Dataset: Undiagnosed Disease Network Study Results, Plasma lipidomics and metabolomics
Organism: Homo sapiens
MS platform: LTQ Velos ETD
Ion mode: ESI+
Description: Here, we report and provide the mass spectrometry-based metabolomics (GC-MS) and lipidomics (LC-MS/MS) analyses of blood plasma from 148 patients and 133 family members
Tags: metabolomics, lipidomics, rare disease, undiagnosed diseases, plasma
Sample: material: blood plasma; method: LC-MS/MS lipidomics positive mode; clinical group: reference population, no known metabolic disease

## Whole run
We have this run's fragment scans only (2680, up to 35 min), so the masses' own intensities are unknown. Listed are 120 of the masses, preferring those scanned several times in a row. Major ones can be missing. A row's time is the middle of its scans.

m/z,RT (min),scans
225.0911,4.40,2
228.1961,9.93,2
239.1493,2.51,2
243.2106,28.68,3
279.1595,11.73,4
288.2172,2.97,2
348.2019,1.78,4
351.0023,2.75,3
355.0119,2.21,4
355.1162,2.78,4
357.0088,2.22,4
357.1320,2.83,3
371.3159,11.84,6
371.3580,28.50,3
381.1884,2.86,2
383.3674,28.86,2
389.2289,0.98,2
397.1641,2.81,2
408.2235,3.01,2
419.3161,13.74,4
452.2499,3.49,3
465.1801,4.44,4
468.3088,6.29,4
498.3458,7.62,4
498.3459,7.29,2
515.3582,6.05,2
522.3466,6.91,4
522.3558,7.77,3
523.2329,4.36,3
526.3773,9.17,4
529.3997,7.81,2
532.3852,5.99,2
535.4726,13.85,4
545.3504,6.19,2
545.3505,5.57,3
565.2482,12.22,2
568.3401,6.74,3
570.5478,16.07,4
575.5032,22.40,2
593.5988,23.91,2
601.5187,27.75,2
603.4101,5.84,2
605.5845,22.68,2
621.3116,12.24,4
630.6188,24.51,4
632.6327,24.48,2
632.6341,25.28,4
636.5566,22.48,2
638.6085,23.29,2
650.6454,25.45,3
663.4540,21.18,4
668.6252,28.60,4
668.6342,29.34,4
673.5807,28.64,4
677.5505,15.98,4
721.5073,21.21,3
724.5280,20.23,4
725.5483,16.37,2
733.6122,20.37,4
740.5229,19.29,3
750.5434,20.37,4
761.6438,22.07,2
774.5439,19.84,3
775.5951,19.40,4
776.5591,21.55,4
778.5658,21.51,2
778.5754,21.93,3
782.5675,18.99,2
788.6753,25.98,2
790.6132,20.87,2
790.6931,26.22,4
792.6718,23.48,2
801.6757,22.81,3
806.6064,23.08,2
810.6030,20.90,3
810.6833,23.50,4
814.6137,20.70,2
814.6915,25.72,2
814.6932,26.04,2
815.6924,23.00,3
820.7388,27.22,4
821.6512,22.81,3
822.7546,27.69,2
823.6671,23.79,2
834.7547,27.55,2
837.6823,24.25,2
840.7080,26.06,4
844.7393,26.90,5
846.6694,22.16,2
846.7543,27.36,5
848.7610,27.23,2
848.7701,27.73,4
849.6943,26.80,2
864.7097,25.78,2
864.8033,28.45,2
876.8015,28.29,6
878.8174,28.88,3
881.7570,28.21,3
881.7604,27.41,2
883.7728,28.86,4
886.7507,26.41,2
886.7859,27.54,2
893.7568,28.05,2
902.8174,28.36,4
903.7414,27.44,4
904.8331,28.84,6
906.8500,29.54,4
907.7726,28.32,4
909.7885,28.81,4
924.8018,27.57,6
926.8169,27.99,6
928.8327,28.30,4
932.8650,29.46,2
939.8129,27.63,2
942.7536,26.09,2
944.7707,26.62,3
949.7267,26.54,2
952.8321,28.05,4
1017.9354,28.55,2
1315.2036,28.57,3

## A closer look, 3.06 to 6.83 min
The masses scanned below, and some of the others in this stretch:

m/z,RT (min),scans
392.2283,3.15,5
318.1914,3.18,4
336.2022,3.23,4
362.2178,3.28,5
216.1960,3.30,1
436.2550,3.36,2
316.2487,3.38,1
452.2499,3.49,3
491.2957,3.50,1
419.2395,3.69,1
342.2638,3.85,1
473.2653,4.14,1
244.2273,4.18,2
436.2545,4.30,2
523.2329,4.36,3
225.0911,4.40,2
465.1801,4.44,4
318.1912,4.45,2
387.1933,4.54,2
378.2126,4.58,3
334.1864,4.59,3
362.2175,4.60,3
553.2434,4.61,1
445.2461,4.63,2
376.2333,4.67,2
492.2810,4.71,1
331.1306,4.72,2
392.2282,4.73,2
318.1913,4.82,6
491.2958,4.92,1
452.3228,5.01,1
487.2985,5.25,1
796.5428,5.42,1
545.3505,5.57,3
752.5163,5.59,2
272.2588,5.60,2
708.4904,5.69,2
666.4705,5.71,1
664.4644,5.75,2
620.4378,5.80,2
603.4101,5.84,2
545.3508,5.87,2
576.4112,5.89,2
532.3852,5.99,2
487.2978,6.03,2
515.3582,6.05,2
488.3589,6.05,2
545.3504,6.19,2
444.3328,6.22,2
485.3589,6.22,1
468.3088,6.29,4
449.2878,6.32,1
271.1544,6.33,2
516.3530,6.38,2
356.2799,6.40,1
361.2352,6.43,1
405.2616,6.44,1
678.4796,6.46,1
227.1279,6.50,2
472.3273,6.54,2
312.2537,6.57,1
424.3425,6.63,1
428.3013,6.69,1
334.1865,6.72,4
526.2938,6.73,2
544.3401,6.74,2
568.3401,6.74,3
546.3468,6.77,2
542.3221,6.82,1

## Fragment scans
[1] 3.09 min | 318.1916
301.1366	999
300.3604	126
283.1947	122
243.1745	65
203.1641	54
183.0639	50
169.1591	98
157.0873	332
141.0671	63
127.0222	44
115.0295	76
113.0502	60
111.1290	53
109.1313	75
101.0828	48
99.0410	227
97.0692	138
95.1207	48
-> The ion is C15H28NO6+. A better scan would help confirm this. Some main peaks are unassigned, so the spectrum may be mixed.

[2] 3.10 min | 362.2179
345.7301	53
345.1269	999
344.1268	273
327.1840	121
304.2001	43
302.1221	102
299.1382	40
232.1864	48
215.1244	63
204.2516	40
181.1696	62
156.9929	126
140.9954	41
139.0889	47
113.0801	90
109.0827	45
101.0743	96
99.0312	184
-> The ion is C17H32NO7+. A better scan would help confirm this. Some main peaks are unassigned, so the spectrum may be mixed.

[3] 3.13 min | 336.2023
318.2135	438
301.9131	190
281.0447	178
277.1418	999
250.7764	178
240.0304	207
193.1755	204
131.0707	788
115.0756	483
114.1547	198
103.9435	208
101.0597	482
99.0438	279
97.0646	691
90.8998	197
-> The ion is C15H30NO7+. Another ion of the same compound would help confirm this.

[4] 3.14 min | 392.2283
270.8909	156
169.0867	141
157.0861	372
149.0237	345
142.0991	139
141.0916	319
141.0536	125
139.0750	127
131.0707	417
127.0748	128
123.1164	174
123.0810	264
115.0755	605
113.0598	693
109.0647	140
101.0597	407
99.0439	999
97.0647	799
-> Ion formula probably C18H34NO8+.
Fragment ions: 169.0867 C9H13O3+; 157.0861 C8H13O3+; 149.0237 C8H5O3+; 141.0916 C8H13O2+; 139.0750 C8H11O2+; 131.0707 C6H11O3+; 127.0748 C7H11O2+; 123.1164 C9H15+; 123.0810 C8H11O+; 115.0755 C6H11O2+; 113.0598 C6H9O2+; 109.0647 C7H9O+; 101.0597 C5H9O2+; 99.0439 C5H7O2+; 97.0647 C6H9O+

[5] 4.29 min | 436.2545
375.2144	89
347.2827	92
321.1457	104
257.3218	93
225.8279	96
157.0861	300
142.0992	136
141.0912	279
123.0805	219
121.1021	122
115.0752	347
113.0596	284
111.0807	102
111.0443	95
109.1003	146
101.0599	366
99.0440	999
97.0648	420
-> Ion formula probably C20H38NO9+. Another ion of the same compound would help confirm this.
Fragment ions: 157.0861 C8H13O3+; 141.0912 C8H13O2+; 123.0805 C8H11O+; 121.1021 C9H13+; 115.0752 C6H11O2+; 113.0596 C6H9O2+; 111.0807 C7H11O+; 111.0443 C6H7O2+; 101.0599 C5H9O2+; 99.0440 C5H7O2+; 97.0648 C6H9O+

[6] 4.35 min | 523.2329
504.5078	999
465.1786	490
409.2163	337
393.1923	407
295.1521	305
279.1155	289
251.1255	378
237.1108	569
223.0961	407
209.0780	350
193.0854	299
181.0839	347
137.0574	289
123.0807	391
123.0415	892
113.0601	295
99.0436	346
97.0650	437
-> By mass alone: 123.0807 C8H11O+, 113.0601 C6H9O2+, 97.0650 C6H9O+.

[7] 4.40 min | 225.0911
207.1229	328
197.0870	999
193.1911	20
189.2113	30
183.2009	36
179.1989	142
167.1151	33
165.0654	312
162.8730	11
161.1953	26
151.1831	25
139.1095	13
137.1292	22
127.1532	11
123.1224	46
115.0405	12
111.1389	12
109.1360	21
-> The ion is C15H13O2+. A better scan would help confirm this. Some main peaks are unassigned, so the spectrum may be mixed.

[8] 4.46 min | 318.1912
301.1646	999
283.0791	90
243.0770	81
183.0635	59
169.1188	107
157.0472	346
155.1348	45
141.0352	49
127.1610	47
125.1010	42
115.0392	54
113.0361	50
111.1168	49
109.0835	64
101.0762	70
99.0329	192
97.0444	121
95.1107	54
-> Ion formula probably C15H28NO6+.
Fragment ions: 301.1646 C15H25O6+; 115.0392 C5H7O3+; 111.1168 C8H15+

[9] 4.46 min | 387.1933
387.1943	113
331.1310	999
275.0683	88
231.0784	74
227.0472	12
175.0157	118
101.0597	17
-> Ranked ion formulas (unconfirmed): C19H32O6P+ 0.54. Assuming C19H32O6P+: assigned product ions: 331.1310 C15H24O6P+, 275.0683 C11H16O6P+, 231.0784 C10H16O4P+, 175.0157 C6H8O4P+. Losses from the precursor: C4H8 to 331.1310.

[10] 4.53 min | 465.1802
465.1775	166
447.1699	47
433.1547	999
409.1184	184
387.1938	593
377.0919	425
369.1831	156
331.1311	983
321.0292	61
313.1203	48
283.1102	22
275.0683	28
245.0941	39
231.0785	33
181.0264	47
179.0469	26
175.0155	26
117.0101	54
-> Ranked ion formulas (unconfirmed): C20H35O8P2+ 0.67. Top candidate: [M+H]+ of C20H34O8P2. Assuming C20H35O8P2+: fragment formulas: 447.1699 C20H33O7P2+, 433.1547 C19H31O7P2+, 409.1184 C16H27O8P2+, 377.0919 C15H23O7P2+, 369.1831 C19H30O5P+, 321.0292 C11H15O7P2+, 313.1203 C15H22O5P+, 181.0264 C5H10O5P+. Losses from the precursor: CH4O to 433.1547, C4H8 to 409.1184.

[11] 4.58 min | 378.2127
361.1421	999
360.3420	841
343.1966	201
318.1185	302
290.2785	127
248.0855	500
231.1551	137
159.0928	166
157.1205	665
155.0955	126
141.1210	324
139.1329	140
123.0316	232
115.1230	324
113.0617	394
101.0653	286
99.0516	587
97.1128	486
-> Ion formula probably C17H32NO8+. A better scan would help confirm this. Some main peaks are unassigned, so the spectrum may be mixed.

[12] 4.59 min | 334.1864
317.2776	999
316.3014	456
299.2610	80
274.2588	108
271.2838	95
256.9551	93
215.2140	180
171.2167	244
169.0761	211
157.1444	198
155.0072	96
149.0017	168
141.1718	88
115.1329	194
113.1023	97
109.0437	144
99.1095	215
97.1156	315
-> The ion is C15H28NO7+. A better scan would help confirm this. Some main peaks are unassigned, so the spectrum may be mixed.

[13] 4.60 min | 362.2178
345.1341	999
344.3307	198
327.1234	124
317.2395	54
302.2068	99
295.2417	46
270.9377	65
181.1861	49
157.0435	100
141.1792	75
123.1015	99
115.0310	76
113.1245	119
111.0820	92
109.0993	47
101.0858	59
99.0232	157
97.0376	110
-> The ion is C17H32NO7+. A better scan would help confirm this. Some main peaks are unassigned, so the spectrum may be mixed.

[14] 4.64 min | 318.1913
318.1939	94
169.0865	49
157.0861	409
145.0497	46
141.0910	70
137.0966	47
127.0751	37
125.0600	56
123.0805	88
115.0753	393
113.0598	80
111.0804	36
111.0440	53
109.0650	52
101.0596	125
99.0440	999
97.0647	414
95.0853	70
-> Likely formula C15H24O6 ([M+NH4]+, ion C15H28NO6+).
Candidates for C15H24O6 [M+NH4]+, with the chance of each: 11% CC=COC1C(C2COC(C)(C)O2)OC2OC(C)(C)OC21; 89% other
Fragment ions: 318.1939 C15H28NO6+ (precursor); 169.0865 C9H13O3+; 157.0861 C8H13O3+; 145.0497 C6H9O4+; 141.0910 C8H13O2+; 137.0966 C9H13O+; 125.0600 C7H9O2+; 123.0805 C8H11O+; 115.0753 C6H11O2+; 113.0598 C6H9O2+; 111.0440 C6H7O2+; 109.0650 C7H9O+; 101.0596 C5H9O2+; 99.0440 C5H7O2+; 97.0647 C6H9O+; 95.0853 C7H11+

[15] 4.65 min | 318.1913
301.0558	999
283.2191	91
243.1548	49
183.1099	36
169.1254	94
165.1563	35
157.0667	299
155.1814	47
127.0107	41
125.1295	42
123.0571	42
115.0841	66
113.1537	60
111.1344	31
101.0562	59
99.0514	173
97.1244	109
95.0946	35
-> The ion is C15H28NO6+. A better scan would help confirm this. Some main peaks are unassigned, so the spectrum may be mixed.

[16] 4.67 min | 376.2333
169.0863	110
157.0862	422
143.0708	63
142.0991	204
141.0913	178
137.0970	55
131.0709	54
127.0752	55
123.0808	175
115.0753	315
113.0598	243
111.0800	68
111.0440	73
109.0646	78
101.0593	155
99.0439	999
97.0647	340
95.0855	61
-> Ion formula probably C18H34NO7+. A better scan would help confirm this.
Fragment ions: 169.0863 C9H13O3+; 157.0862 C8H13O3+; 143.0708 C7H11O3+; 141.0913 C8H13O2+; 137.0970 C9H13O+; 131.0709 C6H11O3+; 127.0752 C7H11O2+; 123.0808 C8H11O+; 115.0753 C6H11O2+; 113.0598 C6H9O2+; 111.0800 C7H11O+; 111.0440 C6H7O2+; 109.0646 C7H9O+; 101.0593 C5H9O2+; 99.0439 C5H7O2+; 97.0647 C6H9O+; 95.0855 C7H11+

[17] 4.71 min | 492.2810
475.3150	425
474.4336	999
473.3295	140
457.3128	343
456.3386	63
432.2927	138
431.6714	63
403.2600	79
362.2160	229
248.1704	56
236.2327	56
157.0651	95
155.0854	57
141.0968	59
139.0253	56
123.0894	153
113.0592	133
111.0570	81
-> The ion is C23H42NO10+. A better scan would help confirm this. Some main peaks are unassigned, so the spectrum may be mixed.

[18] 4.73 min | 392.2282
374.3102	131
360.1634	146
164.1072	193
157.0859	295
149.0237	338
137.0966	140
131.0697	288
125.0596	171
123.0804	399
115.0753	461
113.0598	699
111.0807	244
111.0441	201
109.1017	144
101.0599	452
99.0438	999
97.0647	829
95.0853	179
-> Ion formula probably C18H34NO8+.
Fragment ions: 164.1072 C10H14NO+; 157.0859 C8H13O3+; 149.0237 C8H5O3+; 137.0966 C9H13O+; 131.0697 C6H11O3+; 125.0596 C7H9O2+; 123.0804 C8H11O+; 115.0753 C6H11O2+; 113.0598 C6H9O2+; 111.0807 C7H11O+; 111.0441 C6H7O2+; 109.1017 C8H13+; 101.0599 C5H9O2+; 99.0438 C5H7O2+; 97.0647 C6H9O+; 95.0853 C7H11+

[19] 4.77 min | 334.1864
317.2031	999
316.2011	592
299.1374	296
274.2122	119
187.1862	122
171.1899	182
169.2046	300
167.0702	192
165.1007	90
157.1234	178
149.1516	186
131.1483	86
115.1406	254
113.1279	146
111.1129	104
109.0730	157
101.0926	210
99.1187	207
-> The ion is C15H28NO7+. A better scan would help confirm this. Some main peaks are unassigned, so the spectrum may be mixed.

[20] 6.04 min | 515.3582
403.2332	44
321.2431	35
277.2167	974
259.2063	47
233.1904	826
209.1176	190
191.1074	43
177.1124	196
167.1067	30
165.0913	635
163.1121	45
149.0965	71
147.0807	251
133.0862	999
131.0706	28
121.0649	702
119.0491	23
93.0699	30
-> [M+H]+ of C28H50O8; best candidate, uncertain: CC(C)(C)CC(C)(C)c1ccc(OCCOCCOCCOCCOCCOCCOCCO)cc1.
Candidates for C28H50O8 [M+H]+, with the chance of each: 67% CC(C)(C)CC(C)(C)c1ccc(OCCOCCOCCOCCOCCOCCOCCO)cc1; 3% CCCCCCCCc1ccc(OCCOCCOCCOCCOCCOCCOCCO)cc1; 30% other
Fragment ions: 403.2332 C20H35O8+; 277.2167 C18H29O2+; 259.2063 C18H27O+; 233.1904 C16H25O+; 209.1176 C12H17O3+; 191.1074 C12H15O2+; 165.0913 C10H13O2+; 163.1121 C11H15O+; 149.0965 C10H13O+; 147.0807 C10H11O+; 121.0649 C8H9O+

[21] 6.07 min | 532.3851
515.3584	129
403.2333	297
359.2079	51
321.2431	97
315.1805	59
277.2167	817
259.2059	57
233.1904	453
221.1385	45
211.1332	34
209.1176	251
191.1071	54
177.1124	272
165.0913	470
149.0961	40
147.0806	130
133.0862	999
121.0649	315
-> Comes out with scan 20, and the two masses fit one molecule, C28H50O8, as [M+H]+ there and [M+NH4]+ here. Likely CC(C)(C)CC(C)(C)c1ccc(OCCOCCOCCOCCOCCOCCOCCO)cc1 (C28H50O8, [M+NH4]+).
Candidates for C28H50O8 [M+NH4]+, with the chance of each: 74% CC(C)(C)CC(C)(C)c1ccc(OCCOCCOCCOCCOCCOCCOCCO)cc1; 26% other
Fragment ions: 515.3584 C28H51O8+; 403.2333 C20H35O8+ (*c1ccc(OCCOCCOCCOCCOCCOCCOCCO)cc1); 359.2079 C18H31O7+; 315.1805 C16H27O6+; 277.2167 C18H29O2+ (*CCOCCOc1ccc(C(C)(C)CC(C)(C)C)cc1); 259.2059 C18H27O+; 233.1904 C16H25O+ (*CCOc1ccc(C(C)(C)CC(C)(C)C)cc1); 209.1176 C12H17O3+; 191.1071 C12H15O2+; 165.0913 C10H13O2+; 149.0961 C10H13O+; 147.0806 C10H11O+; 121.0649 C8H9O+

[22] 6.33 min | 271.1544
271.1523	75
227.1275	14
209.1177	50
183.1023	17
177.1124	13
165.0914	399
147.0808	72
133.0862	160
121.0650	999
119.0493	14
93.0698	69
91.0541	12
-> The ion is C14H23O5+.
Fragment ions: 271.1523 C14H23O5+ (precursor); 209.1177 C12H17O3+; 165.0914 C10H13O2+; 147.0808 C10H11O+; 133.0862 C6H13O3+; 121.0650 C8H9O+; 93.0698 C7H9+

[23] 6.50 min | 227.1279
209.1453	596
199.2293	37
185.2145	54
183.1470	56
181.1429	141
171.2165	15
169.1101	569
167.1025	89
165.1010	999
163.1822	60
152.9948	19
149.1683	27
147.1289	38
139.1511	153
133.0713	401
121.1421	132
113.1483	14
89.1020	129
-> The ion is C12H19O4+. A better scan would help confirm this. Some main peaks are unassigned, so the spectrum may be mixed.

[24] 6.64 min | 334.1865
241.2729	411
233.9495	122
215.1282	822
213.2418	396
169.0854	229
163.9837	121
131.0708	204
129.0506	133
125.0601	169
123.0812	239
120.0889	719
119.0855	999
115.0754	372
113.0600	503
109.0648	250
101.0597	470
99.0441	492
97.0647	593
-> Ion formula probably C15H28NO7+. This spectrum alone may not be enough to confirm it.
Fragment ions: 215.1282 C11H19O4+; 169.0854 C9H13O3+; 163.9837 C3H2NO7+; 131.0708 C6H11O3+; 125.0601 C7H9O2+; 123.0812 C8H11O+; 119.0855 C9H11+; 115.0754 C6H11O2+; 113.0600 C6H9O2+; 109.0648 C7H9O+; 101.0597 C5H9O2+; 99.0441 C5H7O2+; 97.0647 C6H9O+

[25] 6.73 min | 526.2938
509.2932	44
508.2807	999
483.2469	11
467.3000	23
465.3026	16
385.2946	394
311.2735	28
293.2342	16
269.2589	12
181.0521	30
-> [M+H]+ of C30H35N7O2; a weak lead is Almonertinib, C=CC(=O)Nc1cc(Nc2nccc(-c3cn(C4CC4)c4ccccc34)n2)c(OC)cc1N(C)CCN(C)C or something close to it. A better scan would help confirm this.
Candidates for C30H35N7O2 [M+H]+, with the chance of each: 18% Almonertinib, C=CC(=O)Nc1cc(Nc2nccc(-c3cn(C4CC4)c4ccccc34)n2)c(OC)cc1N(C)CCN(C)C; 82% other
Fragment ions: 508.2807 C30H34N7O+

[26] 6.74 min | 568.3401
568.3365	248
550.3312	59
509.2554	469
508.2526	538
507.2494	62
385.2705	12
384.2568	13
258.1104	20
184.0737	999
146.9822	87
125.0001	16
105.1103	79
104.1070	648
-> Likely the lipid LPC 22:6 (C30H50NO7P, [M+H]+). A better scan would help confirm this.
Fragment ions: 568.3365 C30H51NO7P+ (precursor); 550.3312 C30H49NO6P+; 184.0737 C5H15NO4P+; 104.1070 C5H14NO+

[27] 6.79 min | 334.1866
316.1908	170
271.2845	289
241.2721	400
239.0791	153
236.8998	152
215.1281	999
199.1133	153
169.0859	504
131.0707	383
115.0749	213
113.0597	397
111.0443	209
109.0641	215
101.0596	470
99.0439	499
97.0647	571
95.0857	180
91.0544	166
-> Likely formula C15H24O7 ([M+NH4]+, ion C15H28NO7+). A better scan would help confirm this.
Fragment ions: 215.1281 C11H19O4+; 169.0859 C9H13O3+; 131.0707 C6H11O3+; 115.0749 C6H11O2+; 113.0597 C6H9O2+; 111.0443 C6H7O2+; 109.0641 C7H9O+; 101.0596 C5H9O2+; 99.0439 C5H7O2+; 97.0647 C6H9O+; 95.0857 C7H11+; 91.0544 C7H7+

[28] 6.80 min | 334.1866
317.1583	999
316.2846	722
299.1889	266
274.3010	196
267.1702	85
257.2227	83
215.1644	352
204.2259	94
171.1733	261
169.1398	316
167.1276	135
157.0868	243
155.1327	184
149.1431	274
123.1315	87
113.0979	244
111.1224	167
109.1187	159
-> Ion formula probably C15H28NO7+. A better scan would help confirm this.

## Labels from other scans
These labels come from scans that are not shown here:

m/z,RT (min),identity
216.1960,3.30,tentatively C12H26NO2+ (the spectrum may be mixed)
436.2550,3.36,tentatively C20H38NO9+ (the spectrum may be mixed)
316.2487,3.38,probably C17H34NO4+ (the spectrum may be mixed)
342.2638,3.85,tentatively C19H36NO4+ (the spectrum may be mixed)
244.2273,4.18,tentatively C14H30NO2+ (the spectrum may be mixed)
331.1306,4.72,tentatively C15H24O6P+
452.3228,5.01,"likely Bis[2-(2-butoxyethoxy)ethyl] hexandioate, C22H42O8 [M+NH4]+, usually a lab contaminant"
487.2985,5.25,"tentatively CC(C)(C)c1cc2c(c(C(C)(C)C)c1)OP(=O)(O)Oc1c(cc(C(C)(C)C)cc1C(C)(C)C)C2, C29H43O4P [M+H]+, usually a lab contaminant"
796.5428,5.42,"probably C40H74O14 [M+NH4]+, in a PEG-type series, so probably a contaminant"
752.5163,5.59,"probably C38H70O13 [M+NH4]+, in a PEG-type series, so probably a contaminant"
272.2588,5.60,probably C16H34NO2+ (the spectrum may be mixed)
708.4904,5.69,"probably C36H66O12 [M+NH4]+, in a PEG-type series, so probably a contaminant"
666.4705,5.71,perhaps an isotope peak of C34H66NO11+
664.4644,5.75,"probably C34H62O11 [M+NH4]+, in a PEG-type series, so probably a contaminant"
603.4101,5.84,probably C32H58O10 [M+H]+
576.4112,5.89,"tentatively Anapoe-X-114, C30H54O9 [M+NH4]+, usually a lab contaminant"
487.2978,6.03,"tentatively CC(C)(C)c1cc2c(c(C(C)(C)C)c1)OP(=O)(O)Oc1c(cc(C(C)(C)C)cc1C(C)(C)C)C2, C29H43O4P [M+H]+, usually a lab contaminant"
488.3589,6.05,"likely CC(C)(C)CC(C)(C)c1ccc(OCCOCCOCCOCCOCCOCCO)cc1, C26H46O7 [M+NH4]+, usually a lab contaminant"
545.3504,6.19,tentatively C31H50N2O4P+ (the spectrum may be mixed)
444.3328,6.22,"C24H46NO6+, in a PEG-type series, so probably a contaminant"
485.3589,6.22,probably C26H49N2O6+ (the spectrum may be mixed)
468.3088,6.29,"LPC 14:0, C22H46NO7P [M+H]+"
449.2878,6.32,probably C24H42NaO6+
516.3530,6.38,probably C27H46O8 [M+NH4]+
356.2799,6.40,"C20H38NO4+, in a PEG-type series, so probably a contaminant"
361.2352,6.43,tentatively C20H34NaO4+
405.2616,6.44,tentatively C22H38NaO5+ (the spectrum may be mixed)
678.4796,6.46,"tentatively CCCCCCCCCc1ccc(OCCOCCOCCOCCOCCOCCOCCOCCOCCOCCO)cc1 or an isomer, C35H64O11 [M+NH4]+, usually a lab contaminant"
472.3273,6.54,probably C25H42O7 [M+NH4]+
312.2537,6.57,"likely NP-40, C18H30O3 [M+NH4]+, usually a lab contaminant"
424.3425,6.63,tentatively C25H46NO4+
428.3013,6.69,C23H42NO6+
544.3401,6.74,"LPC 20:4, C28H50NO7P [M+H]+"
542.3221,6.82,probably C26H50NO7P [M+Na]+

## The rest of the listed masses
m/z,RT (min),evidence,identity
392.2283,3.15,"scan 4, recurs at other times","tentatively C18H34NO8+ (perhaps background, or a peak's tail)"
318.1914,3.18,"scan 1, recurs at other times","probably C15H28NO6+ (the spectrum may be mixed) (perhaps background, or a peak's tail)"
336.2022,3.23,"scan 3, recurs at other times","probably C15H30NO7+ (perhaps background, or a peak's tail)"
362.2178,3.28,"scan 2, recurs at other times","probably C17H32NO7+ (the spectrum may be mixed) (perhaps background, or a peak's tail)"
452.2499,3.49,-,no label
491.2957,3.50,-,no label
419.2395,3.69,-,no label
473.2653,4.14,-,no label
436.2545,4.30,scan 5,tentatively C20H38NO9+
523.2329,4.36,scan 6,no label
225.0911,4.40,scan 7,probably C15H13O2+ (the spectrum may be mixed)
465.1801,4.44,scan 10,no label
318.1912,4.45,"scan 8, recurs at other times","tentatively C15H28NO6+ (perhaps background, or a peak's tail)"
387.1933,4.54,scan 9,no label
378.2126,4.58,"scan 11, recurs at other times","tentatively C17H32NO8+ (the spectrum may be mixed) (perhaps background, or a peak's tail)"
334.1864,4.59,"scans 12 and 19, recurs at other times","probably C15H28NO7+ (the spectrum may be mixed) (perhaps background, or a peak's tail)"
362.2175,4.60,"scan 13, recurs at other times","probably C17H32NO7+ (the spectrum may be mixed) (perhaps background, or a peak's tail)"
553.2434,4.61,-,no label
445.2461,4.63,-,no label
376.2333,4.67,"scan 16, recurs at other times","tentatively C18H34NO7+ (perhaps background, or a peak's tail)"
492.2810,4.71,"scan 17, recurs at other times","probably C23H42NO10+ (the spectrum may be mixed) (perhaps background, or a peak's tail)"
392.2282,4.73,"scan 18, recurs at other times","tentatively C18H34NO8+ (perhaps background, or a peak's tail)"
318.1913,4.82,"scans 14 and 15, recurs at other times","probably C15H24O6 [M+NH4]+ (perhaps background, or a peak's tail)"
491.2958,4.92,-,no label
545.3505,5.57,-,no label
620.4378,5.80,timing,probably [M+NH4]+ of the molecule that gives 603.4101 (C32H58O10)
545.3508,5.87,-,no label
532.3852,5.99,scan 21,"likely CC(C)(C)CC(C)(C)c1ccc(OCCOCCOCCOCCOCCOCCOCCO)cc1, C28H50O8 [M+NH4]+, usually a lab contaminant"
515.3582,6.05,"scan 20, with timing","probably [M+H]+ of the molecule that gives 532.3852 (C28H50O8), usually a lab contaminant"
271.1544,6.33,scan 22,C14H23O5+
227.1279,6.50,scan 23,probably C12H19O4+ (the spectrum may be mixed)
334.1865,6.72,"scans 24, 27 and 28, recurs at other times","probably C15H24O7 [M+NH4]+ (perhaps background, or a peak's tail)"
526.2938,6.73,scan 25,"tentatively Almonertinib or an isomer, C30H35N7O2 [M+H]+"
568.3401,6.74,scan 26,"likely LPC 22:6, C30H50NO7P [M+H]+"
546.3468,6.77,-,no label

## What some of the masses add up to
- At 5.84 min, 2 masses probably come from one molecule, C32H58O10: 603.4101 [M+H]+ and 620.4378 [M+NH4]+.
- At 5.99 min, 2 masses probably come from one molecule, likely CC(C)(C)CC(C)(C)c1ccc(OCCOCCOCCOCCOCCOCCOCCO)cc1 (C28H50O8), usually a lab contaminant: 532.3852 [M+NH4]+ and 515.3582 [M+H]+.